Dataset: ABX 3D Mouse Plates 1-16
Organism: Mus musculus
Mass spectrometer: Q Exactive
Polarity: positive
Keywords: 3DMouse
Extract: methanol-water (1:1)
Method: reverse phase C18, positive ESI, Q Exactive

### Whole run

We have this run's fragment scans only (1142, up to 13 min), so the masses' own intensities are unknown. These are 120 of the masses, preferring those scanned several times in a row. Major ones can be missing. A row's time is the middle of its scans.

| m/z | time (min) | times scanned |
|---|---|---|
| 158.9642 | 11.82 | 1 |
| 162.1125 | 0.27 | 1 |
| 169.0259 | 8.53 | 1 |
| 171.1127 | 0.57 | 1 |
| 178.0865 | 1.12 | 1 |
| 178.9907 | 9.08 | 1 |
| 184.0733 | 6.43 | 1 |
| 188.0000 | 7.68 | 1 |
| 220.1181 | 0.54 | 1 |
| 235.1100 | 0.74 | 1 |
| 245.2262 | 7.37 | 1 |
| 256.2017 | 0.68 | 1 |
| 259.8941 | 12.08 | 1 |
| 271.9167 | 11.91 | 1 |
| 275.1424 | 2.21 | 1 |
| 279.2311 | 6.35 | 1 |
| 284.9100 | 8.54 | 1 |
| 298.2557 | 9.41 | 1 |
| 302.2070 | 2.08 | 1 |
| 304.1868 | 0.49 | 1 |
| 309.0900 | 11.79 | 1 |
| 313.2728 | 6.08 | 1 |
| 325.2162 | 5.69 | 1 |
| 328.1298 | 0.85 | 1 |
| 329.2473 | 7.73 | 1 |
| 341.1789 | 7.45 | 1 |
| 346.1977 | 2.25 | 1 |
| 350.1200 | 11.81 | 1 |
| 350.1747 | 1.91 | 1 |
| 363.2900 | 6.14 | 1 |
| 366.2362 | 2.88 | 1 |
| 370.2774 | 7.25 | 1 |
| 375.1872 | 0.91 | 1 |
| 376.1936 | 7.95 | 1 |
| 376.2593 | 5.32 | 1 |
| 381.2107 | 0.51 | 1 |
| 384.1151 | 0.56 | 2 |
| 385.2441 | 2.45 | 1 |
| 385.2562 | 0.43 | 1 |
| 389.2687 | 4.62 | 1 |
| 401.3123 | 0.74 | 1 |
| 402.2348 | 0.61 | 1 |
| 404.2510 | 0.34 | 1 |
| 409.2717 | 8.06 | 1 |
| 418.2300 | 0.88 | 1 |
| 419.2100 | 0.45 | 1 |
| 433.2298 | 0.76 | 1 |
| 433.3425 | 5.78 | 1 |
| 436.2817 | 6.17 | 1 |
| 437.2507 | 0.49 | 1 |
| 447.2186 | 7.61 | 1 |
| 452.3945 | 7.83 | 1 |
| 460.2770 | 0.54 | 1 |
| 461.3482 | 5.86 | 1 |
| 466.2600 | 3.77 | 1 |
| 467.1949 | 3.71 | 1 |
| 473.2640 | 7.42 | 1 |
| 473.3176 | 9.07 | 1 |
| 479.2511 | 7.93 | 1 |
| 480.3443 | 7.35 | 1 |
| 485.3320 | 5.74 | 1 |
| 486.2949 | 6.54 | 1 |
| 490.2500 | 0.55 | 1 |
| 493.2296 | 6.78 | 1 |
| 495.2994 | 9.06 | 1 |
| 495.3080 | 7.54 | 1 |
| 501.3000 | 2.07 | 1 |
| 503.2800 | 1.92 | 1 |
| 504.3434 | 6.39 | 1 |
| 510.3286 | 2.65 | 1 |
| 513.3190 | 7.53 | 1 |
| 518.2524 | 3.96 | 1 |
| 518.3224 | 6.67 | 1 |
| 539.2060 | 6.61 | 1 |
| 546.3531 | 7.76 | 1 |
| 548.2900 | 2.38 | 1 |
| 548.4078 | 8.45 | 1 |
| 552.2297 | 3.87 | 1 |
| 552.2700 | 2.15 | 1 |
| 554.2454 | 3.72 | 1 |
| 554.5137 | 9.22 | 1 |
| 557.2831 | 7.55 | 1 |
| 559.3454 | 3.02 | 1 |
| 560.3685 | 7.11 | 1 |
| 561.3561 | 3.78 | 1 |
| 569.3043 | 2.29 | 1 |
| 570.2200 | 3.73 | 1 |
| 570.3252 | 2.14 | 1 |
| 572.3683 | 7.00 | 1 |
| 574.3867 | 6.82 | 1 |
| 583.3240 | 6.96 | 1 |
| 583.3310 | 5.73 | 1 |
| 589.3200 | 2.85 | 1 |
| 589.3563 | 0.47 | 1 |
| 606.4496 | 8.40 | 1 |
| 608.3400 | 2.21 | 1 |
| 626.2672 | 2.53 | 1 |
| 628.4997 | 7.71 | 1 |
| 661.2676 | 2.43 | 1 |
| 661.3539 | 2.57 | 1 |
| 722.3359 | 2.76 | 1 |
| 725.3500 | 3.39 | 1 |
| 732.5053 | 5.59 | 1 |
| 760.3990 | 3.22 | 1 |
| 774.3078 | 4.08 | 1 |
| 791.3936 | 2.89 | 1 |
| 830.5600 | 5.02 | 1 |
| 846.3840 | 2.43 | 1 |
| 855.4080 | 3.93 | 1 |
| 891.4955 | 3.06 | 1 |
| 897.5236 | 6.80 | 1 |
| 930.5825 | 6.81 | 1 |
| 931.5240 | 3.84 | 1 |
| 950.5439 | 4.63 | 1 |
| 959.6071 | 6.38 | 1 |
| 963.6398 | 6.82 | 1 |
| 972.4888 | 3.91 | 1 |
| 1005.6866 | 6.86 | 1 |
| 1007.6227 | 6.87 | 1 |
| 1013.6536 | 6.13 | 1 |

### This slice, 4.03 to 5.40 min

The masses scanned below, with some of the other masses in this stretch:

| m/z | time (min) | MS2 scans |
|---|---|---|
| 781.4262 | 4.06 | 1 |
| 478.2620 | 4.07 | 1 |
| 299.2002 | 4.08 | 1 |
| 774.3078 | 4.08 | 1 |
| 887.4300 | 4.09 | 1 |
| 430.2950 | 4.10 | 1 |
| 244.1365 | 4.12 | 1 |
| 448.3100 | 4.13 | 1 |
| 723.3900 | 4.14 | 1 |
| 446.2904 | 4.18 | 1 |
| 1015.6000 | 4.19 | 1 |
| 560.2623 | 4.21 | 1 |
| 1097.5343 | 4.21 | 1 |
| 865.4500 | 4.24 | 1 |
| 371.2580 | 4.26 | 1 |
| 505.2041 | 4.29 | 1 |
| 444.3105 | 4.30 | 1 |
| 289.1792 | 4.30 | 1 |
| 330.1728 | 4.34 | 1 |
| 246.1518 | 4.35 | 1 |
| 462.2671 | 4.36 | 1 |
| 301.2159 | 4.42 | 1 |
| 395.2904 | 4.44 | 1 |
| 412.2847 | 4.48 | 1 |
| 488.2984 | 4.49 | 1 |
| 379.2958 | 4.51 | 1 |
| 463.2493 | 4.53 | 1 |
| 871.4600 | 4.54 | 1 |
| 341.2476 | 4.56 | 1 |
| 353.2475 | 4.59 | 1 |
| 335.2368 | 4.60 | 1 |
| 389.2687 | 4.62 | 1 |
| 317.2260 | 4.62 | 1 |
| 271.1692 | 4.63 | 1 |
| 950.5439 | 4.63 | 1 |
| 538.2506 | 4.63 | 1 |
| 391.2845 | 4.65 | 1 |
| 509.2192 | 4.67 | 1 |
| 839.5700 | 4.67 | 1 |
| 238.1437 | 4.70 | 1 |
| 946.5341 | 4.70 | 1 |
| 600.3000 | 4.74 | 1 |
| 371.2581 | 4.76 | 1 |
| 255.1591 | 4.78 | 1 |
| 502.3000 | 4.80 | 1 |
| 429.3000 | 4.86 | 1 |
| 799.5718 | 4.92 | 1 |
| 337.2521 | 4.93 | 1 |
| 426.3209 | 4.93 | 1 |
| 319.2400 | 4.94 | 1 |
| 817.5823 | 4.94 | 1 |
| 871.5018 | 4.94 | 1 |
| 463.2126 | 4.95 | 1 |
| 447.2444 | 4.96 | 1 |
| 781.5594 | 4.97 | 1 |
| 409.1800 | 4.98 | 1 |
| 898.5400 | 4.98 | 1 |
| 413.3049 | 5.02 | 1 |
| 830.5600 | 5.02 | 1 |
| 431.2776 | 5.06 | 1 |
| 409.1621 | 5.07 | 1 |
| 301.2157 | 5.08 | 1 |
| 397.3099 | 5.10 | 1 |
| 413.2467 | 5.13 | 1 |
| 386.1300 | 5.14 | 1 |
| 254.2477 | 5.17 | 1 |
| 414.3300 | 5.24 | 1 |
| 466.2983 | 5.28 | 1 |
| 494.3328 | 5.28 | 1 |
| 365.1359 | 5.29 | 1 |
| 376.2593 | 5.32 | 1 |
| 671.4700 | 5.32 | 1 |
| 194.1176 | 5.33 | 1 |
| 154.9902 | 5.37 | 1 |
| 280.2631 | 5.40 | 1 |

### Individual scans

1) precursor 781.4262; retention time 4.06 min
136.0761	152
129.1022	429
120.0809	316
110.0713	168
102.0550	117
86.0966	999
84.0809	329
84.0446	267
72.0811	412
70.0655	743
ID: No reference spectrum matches. No confident formula. Small ions: 136.0761 C8H10NO+, 120.0809 C8H10N+, 110.0713 C5H8N3+, 102.0550 C4H8NO2+, 86.0966 C5H12N+, 84.0809 C5H10N+, 84.0446 C4H6NO+, 72.0811 C4H10N+, 70.0655 C4H8N+. Often a marker: 136.0761 (tyrosine immonium), 120.0809 (phenylalanine immonium), 110.0713 (histidine immonium); isomers are possible.

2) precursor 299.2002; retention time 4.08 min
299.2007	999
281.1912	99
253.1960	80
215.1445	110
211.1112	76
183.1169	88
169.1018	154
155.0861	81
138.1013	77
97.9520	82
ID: Ion formula C20H27O2+; adduct and structure open.
Ranked candidates: 0.12 CC(C)(O)c1ccc2c(c1)CCC1C(C)(C(=O)O)CCCC21C as [M+H-H2O]+ | 0.11 CCc1c(C)ccc2c1C(=O)CC1C(C)(C)CCCC21C=O as [M+H]+ | 0.07 CCCCCCC1C2C=CC3C(C(=O)O)=CC(O)C4CC1C2C34 as [M+H-H2O]+ | 0.70 other
Peaks: 155.0861 C12H11+ | 169.1018 C13H13+ | 183.1169 C14H15+ | 211.1112 C15H15O+ loss of C5H12O | 253.1960 C19H25+ loss of CH2O2 | 281.1912 C20H25O+ loss of H2O | 299.2007 C20H27O2+ precursor

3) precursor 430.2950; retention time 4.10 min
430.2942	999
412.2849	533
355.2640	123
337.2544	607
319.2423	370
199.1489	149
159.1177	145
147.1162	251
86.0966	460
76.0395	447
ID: Ion formula C26H40NO4+; adduct and structure open. Likely class: Steroids and steroid derivatives.
Peaks: 76.0395 C2H6NO2+ | 86.0966 C5H12N+ | 147.1162 C11H15+ | 159.1177 C12H15+ | 199.1489 C15H19+ | 319.2423 C24H31+ | 337.2544 C24H33O+ loss of C2H7NO3 | 355.2640 C24H35O2+ loss of C2H5NO2 | 412.2849 C26H38NO3+ loss of H2O | 430.2942 C26H40NO4+ precursor

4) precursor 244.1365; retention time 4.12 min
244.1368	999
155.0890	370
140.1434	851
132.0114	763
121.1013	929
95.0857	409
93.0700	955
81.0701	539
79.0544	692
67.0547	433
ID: Ion formula C12H22NO2S+; adduct and structure open. Likely class: Carboxylic acids and derivatives.
Peaks: 67.0547 C5H7+ | 79.0544 C6H7+ | 81.0701 C6H9+ | 93.0700 C7H9+ | 95.0857 C7H11+ | 121.1013 C9H13+ | 132.0114 C4H6NO2S+ | 140.1434 C9H18N+ | 155.0890 C9H15S+ loss of C3H7NO2 | 244.1368 C12H22NO2S+ precursor

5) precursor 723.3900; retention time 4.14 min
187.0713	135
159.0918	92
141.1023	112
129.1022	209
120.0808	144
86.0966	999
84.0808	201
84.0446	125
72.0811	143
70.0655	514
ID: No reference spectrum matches. No confident formula. Small ions: 159.0918 C10H11N2+, 141.1023 C7H13N2O+, 120.0808 C8H10N+, 86.0966 C5H12N+, 84.0808 C5H10N+, 84.0446 C4H6NO+, 72.0811 C4H10N+, 70.0655 C4H8N+. Often a marker: 86.0966 (leucine or isoleucine immonium), 84.0808 (lysine or pipecolate immonium), 70.0655 (proline immonium); isomers are possible.

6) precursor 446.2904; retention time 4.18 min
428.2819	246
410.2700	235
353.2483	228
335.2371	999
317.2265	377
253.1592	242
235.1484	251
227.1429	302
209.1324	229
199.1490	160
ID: Ion formula C26H40NO5+; adduct and structure open.
Peaks: 199.1490 C15H19+ | 209.1324 C16H17+ | 227.1429 C16H19O+ | 235.1484 C18H19+ | 253.1592 C18H21O+ | 317.2265 C24H29+ | 335.2371 C24H31O+ | 353.2483 C24H33O2+ loss of C2H7NO3 | 410.2700 C26H36NO3+ loss of 2 H2O

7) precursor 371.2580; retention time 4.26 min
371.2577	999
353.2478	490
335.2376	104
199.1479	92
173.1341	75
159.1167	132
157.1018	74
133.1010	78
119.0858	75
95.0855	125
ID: Ion formula C24H35O3+; adduct and structure open.
Peaks: 95.0855 C7H11+ | 119.0858 C9H11+ | 133.1010 C10H13+ | 157.1018 C12H13+ | 159.1167 C12H15+ | 199.1479 C15H19+ | 335.2376 C24H31O+ loss of 2 H2O | 353.2478 C24H33O2+ loss of H2O | 371.2577 C24H35O3+ precursor

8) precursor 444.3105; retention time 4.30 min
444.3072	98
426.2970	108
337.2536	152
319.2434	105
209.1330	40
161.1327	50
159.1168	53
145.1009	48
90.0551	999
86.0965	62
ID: Ion formula C27H42NO4+; adduct and structure open. Likely class: Steroids and steroid derivatives.
Peaks: 86.0965 C5H12N+ | 90.0551 C3H8NO2+ | 145.1009 C11H13+ | 159.1168 C12H15+ | 161.1327 C12H17+ | 319.2434 C24H31+ | 337.2536 C24H33O+ | 444.3072 C27H42NO4+ precursor

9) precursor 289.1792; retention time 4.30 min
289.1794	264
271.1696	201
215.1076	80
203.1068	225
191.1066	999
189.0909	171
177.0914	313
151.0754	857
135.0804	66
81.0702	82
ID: Ion formula C18H25O3+; adduct and structure open.
Peaks: 81.0702 C6H9+ | 135.0804 C9H11O+ | 151.0754 C9H11O2+ | 177.0914 C11H13O2+ | 189.0909 C12H13O2+ | 191.1066 C12H15O2+ loss of C6H10O | 203.1068 C13H15O2+ loss of C5H10O | 215.1076 C14H15O2+ loss of C4H10O | 271.1696 C18H23O2+ loss of H2O | 289.1794 C18H25O3+ precursor

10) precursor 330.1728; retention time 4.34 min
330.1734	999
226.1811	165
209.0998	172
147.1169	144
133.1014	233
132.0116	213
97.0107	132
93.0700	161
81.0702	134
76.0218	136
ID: Best ion formula, uncertain: C16H28NO4S+.
Ranked candidates for C16H27NO4S [M+H]+: 0.11 COC(=O)CCCCCCC=CCCC1NC(C(=O)O)CS1 (in silico) | 0.89 other
Peaks: 76.0218 C2H6NS+ | 81.0702 C6H9+ | 93.0700 C7H9+ | 97.0107 C5H5S+ | 132.0116 C4H6NO2S+ | 133.1014 C10H13+ | 147.1169 C11H15+ | 209.0998 C12H17OS+ | 226.1811 C13H24NO2+ | 330.1734 C16H28NO4S+ precursor

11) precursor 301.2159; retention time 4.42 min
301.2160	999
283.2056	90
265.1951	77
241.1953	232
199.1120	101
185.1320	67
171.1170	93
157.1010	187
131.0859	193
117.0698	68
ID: Ion formula C20H29O2+; adduct and structure open.
Peaks: 117.0698 C9H9+ | 131.0859 C10H11+ | 157.1010 C12H13+ | 171.1170 C13H15+ | 185.1320 C14H17+ | 199.1120 C14H15O+ | 241.1953 C18H25+ loss of C2H4O2 | 265.1951 C20H25+ loss of 2 H2O | 283.2056 C20H27O+ loss of H2O | 301.2160 C20H29O2+ precursor

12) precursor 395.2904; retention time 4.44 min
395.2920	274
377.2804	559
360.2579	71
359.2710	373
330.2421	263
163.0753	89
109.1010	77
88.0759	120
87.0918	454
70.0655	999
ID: C22H39N2O4+; most likely C22H38N2O4 as [M+H]+. No structure assigned.
Peaks: 70.0655 C4H8N+ | 87.0918 C4H11N2+ | 88.0759 C4H10NO+ | 109.1010 C8H13+ | 163.0753 C10H11O2+ | 330.2421 C21H32NO2+ | 359.2710 C22H35N2O2+ loss of 2 H2O | 377.2804 C22H37N2O3+ loss of H2O | 395.2920 C22H39N2O4+ precursor

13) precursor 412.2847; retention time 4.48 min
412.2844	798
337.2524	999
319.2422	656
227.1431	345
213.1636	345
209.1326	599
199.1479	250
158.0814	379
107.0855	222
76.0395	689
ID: Ion formula C26H38NO3+; adduct and structure open. Likely class: Steroids and steroid derivatives.
Peaks: 76.0395 C2H6NO2+ | 107.0855 C8H11+ | 158.0814 C7H12NO3+ | 199.1479 C15H19+ | 209.1326 C16H17+ | 213.1636 C16H21+ | 227.1431 C16H19O+ | 319.2422 C24H31+ loss of C2H7NO3 | 337.2524 C24H33O+ loss of C2H5NO2 | 412.2844 C26H38NO3+ precursor

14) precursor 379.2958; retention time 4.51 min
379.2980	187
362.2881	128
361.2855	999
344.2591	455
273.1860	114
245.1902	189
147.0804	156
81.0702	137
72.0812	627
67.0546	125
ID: C22H39N2O3+; most likely C22H38N2O3 as [M+H]+. No structure assigned.
Peaks: 67.0546 C5H7+ | 72.0812 C4H10N+ | 81.0702 C6H9+ | 147.0804 C10H11O+ | 245.1902 C17H25O+ | 344.2591 C22H34NO2+ loss of H2O + NH3 | 361.2855 C22H37N2O2+ loss of H2O | 379.2980 C22H39N2O3+ precursor

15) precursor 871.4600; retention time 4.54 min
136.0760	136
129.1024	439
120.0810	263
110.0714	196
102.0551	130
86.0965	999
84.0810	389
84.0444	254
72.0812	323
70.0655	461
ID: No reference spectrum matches. No confident formula. Small ions: 136.0760 C8H10NO+, 120.0810 C8H10N+, 110.0714 C5H8N3+, 102.0551 C4H8NO2+, 86.0965 C5H12N+, 84.0810 C5H10N+, 84.0444 C4H6NO+, 72.0812 C4H10N+, 70.0655 C4H8N+. Often a marker: 120.0810 (phenylalanine immonium), 110.0714 (histidine immonium), 86.0965 (leucine or isoleucine immonium); isomers are possible.

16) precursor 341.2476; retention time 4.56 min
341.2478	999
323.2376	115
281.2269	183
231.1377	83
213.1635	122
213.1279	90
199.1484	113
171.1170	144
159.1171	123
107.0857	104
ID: Ion formula C23H33O2+; adduct and structure open. Likely class: Steroids and steroid derivatives.
Peaks: 107.0857 C8H11+ | 159.1171 C12H15+ | 171.1170 C13H15+ | 199.1484 C15H19+ | 213.1279 C15H17O+ | 213.1635 C16H21+ | 231.1377 C15H19O2+ | 281.2269 C21H29+ loss of C2H4O2 | 323.2376 C23H31O+ loss of H2O | 341.2478 C23H33O2+ precursor

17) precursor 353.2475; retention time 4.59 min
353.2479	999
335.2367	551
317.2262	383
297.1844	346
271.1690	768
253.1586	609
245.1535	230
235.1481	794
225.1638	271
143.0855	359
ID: Ion formula C24H33O2+; adduct and structure open.
Peaks: 143.0855 C11H11+ | 225.1638 C17H21+ | 235.1481 C18H19+ | 245.1535 C16H21O2+ | 253.1586 C18H21O+ | 271.1690 C18H23O2+ loss of C6H10 | 297.1844 C20H25O2+ loss of C4H8 | 317.2262 C24H29+ loss of 2 H2O | 335.2367 C24H31O+ loss of H2O | 353.2479 C24H33O2+ precursor

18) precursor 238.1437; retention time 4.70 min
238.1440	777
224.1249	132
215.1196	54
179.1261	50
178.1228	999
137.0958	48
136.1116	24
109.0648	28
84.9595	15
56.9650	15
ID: C13H20NO3+; most likely C13H19NO3 as [M+H]+. No structure assigned.
Peaks: 137.0958 C9H13O+ | 178.1228 C11H16NO+ loss of C2H4O2 | 238.1440 C13H20NO3+ precursor

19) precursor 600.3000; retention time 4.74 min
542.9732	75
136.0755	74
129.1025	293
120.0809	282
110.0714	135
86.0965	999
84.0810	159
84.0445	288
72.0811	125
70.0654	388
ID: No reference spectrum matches. Formula candidates: C42H38N3O+ 0.55. Top candidate: [M+H]+ of C42H37N3O. If C42H38N3O+: assigned product ions: 136.0755 C8H10NO+, 120.0809 C8H10N+, 110.0714 C5H8N3+, 86.0965 C5H12N+, 84.0810 C5H10N+, 84.0445 C4H6NO+, 72.0811 C4H10N+, 70.0654 C4H8N+.

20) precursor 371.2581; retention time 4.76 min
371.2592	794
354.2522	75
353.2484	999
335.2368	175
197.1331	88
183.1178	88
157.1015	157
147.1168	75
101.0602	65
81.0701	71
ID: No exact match. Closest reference: 12-Ketolithocholic acid, CC(CCC(=O)O)C1CCC2C3CCC4CC(O)CCC4(C)C3CC(=O)C12C ([M+H-H2O]+ 373.2737), shifted by -2.0157 (-H2). (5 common, 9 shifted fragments) That gives C24H35O3+. The scaffold is a hypothesis.
Peaks: 81.0701 C6H9+ | 147.1168 C11H15+ | 157.1015 C12H13+ | 183.1178 C14H15+ | 197.1331 C15H17+ | 335.2368 C24H31O+ loss of 2 H2O | 353.2484 C24H33O2+ loss of H2O | 371.2592 C24H35O3+ precursor

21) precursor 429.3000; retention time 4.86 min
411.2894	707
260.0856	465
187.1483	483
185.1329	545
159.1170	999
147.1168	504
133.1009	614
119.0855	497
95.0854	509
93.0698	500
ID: Ion formula C27H41O4+; adduct and structure open.
Peaks: 93.0698 C7H9+ | 95.0854 C7H11+ | 119.0855 C9H11+ | 133.1009 C10H13+ | 147.1168 C11H15+ | 159.1170 C12H15+ | 185.1329 C14H17+ | 187.1483 C14H19+ | 411.2894 C27H39O3+ loss of H2O

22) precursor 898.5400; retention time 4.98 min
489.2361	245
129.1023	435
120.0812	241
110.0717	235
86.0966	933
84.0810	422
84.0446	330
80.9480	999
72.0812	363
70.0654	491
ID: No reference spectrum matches. No confident formula. Small ions: 120.0812 C8H10N+, 86.0966 C5H12N+, 84.0810 C5H10N+, 84.0446 C4H6NO+, 72.0812 C4H10N+, 70.0654 C4H8N+. Often a marker: 120.0812 (phenylalanine immonium), 86.0966 (leucine or isoleucine immonium), 84.0810 (lysine or pipecolate immonium); isomers are possible.

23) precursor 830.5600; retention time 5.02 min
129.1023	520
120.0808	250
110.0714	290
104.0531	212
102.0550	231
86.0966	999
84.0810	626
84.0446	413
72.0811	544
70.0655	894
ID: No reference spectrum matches. No confident formula. Small ions: 120.0808 C8H10N+, 110.0714 C5H8N3+, 102.0550 C4H8NO2+, 86.0966 C5H12N+, 84.0810 C5H10N+, 84.0446 C4H6NO+, 72.0811 C4H10N+, 70.0655 C4H8N+. Often a marker: 120.0808 (phenylalanine immonium), 110.0714 (histidine immonium), 86.0966 (leucine or isoleucine immonium); isomers are possible.

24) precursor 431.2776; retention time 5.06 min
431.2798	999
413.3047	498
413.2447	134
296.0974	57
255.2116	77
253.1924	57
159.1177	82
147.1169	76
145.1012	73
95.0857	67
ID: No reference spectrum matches. No confident formula. Small ions: 159.1177 C12H15+, 147.1169 C11H15+, 145.1012 C11H13+, 95.0857 C7H11+.

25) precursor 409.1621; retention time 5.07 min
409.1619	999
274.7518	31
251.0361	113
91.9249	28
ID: Best ion formula, uncertain: C22H26NaO6+. This scan alone may not settle the call.

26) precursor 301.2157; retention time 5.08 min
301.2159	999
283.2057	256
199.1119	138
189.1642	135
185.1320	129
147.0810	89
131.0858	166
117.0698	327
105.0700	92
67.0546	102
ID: Ion formula C20H29O2+; adduct and structure open.
Peaks: 67.0546 C5H7+ | 105.0700 C8H9+ | 117.0698 C9H9+ | 131.0858 C10H11+ | 147.0810 C10H11O+ | 185.1320 C14H17+ | 189.1642 C14H21+ | 199.1119 C14H15O+ | 283.2057 C20H27O+ loss of H2O | 301.2159 C20H29O2+ precursor

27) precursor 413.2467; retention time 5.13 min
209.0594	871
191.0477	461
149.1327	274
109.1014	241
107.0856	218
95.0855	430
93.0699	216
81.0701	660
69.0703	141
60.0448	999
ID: C21H37N2O4S+; most likely C21H36N2O4S as [M+H]+. No structure assigned.
Ranked candidates for C21H36N2O4S [M+H]+: 0.21 CC(C)=CCCC(C)=CCCC(C)=CCSCC(NC(=O)C(N)CO)C(=O)O (in silico) | 0.79 other
Peaks: 60.0448 C2H6NO+ | 69.0703 C5H9+ | 81.0701 C6H9+ | 93.0699 C7H9+ | 95.0855 C7H11+ | 107.0856 C8H11+ | 109.1014 C8H13+ | 149.1327 C11H17+ | 191.0477 C6H11N2O3S+

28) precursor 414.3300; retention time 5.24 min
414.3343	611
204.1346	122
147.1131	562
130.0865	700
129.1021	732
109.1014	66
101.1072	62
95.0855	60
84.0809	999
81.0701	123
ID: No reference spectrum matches. No confident formula. Small ions: 147.1131 C6H15N2O2+, 130.0865 C6H12NO2+, 109.1014 C8H13+, 101.1072 C5H13N2+, 95.0855 C7H11+, 84.0809 C5H10N+, 81.0701 C6H9+. Often a marker: 84.0809 (lysine or pipecolate immonium); isomers are possible.

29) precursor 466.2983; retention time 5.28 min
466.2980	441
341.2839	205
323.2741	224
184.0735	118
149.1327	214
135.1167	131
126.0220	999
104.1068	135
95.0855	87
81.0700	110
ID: Taurolithocholic acid, CC(CCC(=O)NCCS(=O)(=O)O)C1CCC2C3CCC4CC(O)CCC4(C)C3CCC12C or a close isomer (C26H45NO5S, [M+H-H2O]+). Likely class: Steroids and steroid derivatives.
Ranked candidates for C26H45NO5S [M+H-H2O]+: 0.47 Taurolithocholic acid, CC(CCC(=O)NCCS(=O)(=O)O)C1CCC2C3CCC4CC(O)CCC4(C)C3CCC12C | 0.03 CC(CCC(=O)NCCS(=O)(=O)O)C1CCC2C3CCC4CC(O)CCC4(C)C3CC(C)C12 | 0.50 other
Peaks: 81.0700 C6H9+ | 95.0855 C7H11+ | 104.1068 C5H14NO+ | 126.0220 C2H8NO3S+ | 135.1167 C10H15+ | 149.1327 C11H17+ | 323.2741 C24H35+ | 341.2839 C24H37O+ | 466.2980 C26H44NO4S+ precursor

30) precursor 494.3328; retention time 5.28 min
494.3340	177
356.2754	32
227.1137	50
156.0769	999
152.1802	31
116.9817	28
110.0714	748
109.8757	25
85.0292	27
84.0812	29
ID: [M+H]+ of C25H43N5O5; a weak lead is CCCCCCCCCCCCCC(=O)NCC(=O)NC(C)C(=O)NC(Cc1cnc[nH]1)C(=O)O or something close to it. Likely class: Polypeptides. This scan alone may not settle the call.
Peaks: 110.0714 C5H8N3+ | 156.0769 C6H10N3O2+ | 227.1137 C9H15N4O3+ | 494.3340 C25H44N5O5+ precursor

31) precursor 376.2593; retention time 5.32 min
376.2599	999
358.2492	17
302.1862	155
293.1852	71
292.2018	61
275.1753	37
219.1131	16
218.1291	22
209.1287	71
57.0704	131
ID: Likely CC(C)(C)C(=O)Nc1cc(NC(=O)C(C)(C)C)cc(NC(=O)C(C)(C)C)c1 (C21H33N3O3, [M+H]+).
Ranked candidates for C21H33N3O3 [M+H]+: 0.74 CC(C)(C)C(=O)Nc1cc(NC(=O)C(C)(C)C)cc(NC(=O)C(C)(C)C)c1 | 0.26 other
Peaks: 57.0704 C4H9+ (piece *C(C)(C)C) | 209.1287 C11H17N2O2+ | 218.1291 C12H16N3O+ | 219.1131 C12H15N2O2+ | 275.1753 C16H23N2O2+ (piece *c1cc(NC(=O)C(C)(C)C)cc(NC(=O)C(C)(C)C)c1) | 292.2018 C16H26N3O2+ (piece *Nc1cc(NC(=O)C(C)(C)C)cc(NC(=O)C(C)(C)C)c1) | 293.1852 C16H25N2O3+ loss of C5H9N | 302.1862 C17H24N3O2+ loss of C4H10O | 358.2492 C21H32N3O2+ loss of H2O | 376.2599 C21H34N3O3+ precursor

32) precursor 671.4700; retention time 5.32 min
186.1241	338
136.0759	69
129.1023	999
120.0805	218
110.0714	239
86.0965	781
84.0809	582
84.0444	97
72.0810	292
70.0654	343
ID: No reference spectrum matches. Formula candidates: C33H63N6O8+ 0.18. Small ions: 136.0759 C8H10NO+, 120.0805 C8H10N+, 110.0714 C5H8N3+, 86.0965 C5H12N+, 84.0809 C5H10N+, 84.0444 C4H6NO+, 72.0810 C4H10N+, 70.0654 C4H8N+. Often a marker: 120.0805 (phenylalanine immonium), 110.0714 (histidine immonium), 86.0965 (leucine or isoleucine immonium); isomers are possible.

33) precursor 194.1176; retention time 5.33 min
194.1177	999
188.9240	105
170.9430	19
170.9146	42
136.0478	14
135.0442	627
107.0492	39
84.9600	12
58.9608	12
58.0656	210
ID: [M]+ of C11H16NO2; best candidate, uncertain: (4-carboxyphenyl)methyl-trimethylazanium, C[N+](C)(C)Cc1ccc(C(=O)O)cc1.
Ranked candidates for C11H16NO2 [M]+: 0.56 (4-carboxyphenyl)methyl-trimethylazanium, C[N+](C)(C)Cc1ccc(C(=O)O)cc1 | 0.06 (3-carboxyphenyl)methyl-trimethylazanium, C[N+](C)(C)Cc1cccc(C(=O)O)c1 | 0.38 other
Peaks: 58.0656 C3H8N+ | 107.0492 C7H7O+ loss of C4H9NO | 135.0442 C8H7O2+ loss of C3H9N | 194.1177 C11H16NO2+ precursor

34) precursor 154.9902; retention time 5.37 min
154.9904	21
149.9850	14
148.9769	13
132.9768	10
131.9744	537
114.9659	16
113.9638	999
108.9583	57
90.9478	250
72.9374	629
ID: Likely inorganic or metal-containing ion.

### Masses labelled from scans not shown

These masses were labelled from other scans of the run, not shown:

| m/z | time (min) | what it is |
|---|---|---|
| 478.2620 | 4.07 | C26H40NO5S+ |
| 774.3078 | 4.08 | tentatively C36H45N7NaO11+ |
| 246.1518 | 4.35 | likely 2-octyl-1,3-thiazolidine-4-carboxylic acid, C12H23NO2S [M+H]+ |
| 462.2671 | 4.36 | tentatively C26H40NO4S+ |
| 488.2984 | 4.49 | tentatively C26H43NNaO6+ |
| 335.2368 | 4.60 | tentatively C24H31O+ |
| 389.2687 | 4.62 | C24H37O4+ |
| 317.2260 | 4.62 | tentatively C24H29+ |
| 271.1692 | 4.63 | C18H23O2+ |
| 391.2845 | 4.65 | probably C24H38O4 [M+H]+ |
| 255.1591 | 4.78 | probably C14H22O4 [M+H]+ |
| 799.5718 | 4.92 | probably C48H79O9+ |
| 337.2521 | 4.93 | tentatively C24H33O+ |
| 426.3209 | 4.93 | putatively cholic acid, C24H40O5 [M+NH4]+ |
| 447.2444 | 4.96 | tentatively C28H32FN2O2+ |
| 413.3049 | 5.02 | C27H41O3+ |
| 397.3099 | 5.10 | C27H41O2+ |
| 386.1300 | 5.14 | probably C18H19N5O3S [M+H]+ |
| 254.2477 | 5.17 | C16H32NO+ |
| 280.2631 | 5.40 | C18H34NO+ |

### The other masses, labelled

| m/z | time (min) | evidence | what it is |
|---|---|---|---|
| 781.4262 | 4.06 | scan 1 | not assigned |
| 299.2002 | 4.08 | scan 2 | C20H27O2+ |
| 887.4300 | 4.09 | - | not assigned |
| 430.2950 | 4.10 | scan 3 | C26H40NO4+ |
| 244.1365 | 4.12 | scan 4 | C12H22NO2S+ |
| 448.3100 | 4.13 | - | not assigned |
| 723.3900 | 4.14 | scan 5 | not assigned |
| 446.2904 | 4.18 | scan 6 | C26H40NO5+ |
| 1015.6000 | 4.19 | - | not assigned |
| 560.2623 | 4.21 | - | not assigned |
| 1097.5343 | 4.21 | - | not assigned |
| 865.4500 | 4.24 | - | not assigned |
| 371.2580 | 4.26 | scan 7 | C24H35O3+ |
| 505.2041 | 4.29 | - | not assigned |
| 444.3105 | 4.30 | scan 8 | C27H42NO4+ |
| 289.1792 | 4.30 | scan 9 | C18H25O3+ |
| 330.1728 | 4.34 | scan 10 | tentatively C16H28NO4S+ |
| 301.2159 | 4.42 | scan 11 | C20H29O2+ |
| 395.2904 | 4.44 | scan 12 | probably C22H38N2O4 [M+H]+ |
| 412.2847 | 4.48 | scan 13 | C26H38NO3+ |
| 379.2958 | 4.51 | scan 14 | probably C22H38N2O3 [M+H]+ |
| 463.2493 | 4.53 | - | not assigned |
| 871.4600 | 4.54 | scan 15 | not assigned |
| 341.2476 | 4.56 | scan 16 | C23H33O2+ |
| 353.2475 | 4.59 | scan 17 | C24H33O2+ |
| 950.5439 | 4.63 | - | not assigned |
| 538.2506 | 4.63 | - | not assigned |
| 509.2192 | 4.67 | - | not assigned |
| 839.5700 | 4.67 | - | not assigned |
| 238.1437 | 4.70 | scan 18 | probably C13H19NO3 [M+H]+ |
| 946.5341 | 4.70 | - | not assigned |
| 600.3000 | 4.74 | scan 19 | not assigned |
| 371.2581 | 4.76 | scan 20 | C24H35O3+ |
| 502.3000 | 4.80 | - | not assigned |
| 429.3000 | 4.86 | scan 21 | C27H41O4+ |
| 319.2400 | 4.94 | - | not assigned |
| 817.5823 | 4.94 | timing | probably [2M+H]+ of the molecule that gives 426.3209 (putatively cholic acid) |
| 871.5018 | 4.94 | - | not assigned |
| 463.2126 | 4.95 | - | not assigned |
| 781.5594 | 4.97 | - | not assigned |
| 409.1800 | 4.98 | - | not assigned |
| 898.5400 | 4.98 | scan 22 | not assigned |
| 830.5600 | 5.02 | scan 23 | not assigned |
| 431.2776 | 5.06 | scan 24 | not assigned |
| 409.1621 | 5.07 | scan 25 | tentatively C22H26NaO6+ |
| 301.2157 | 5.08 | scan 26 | C20H29O2+ |
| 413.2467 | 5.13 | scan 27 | probably C21H36N2O4S [M+H]+ |
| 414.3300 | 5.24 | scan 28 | not assigned |
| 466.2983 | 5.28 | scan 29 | Taurolithocholic acid or an isomer, C26H45NO5S [M+H-H2O]+ |
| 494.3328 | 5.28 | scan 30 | tentatively CCCCCCCCCCCCCC(=O)NCC(=O)NC(C)C(=O)NC(Cc1cnc[nH]1)C(=O)O or an isomer, C25H43N5O5 [M+H]+ |
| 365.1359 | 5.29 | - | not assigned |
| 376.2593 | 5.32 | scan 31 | likely CC(C)(C)C(=O)Nc1cc(NC(=O)C(C)(C)C)cc(NC(=O)C(C)(C)C)c1, C21H33N3O3 [M+H]+, usually a lab contaminant |
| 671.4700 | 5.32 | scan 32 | not assigned |
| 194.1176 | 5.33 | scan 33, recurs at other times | tentatively (4-carboxyphenyl)methyl-trimethylazanium, C11H16NO2 [M]+, usually a lab contaminant (perhaps background, or a peak's tail) |
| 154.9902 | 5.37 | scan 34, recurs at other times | probably an inorganic or metal-containing ion (perhaps background, or a peak's tail) |

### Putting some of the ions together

- At 4.93 min, 2 masses probably come from one molecule, putatively cholic acid (C24H40O5): 426.3209 [M+NH4]+ and 817.5823 [2M+H]+.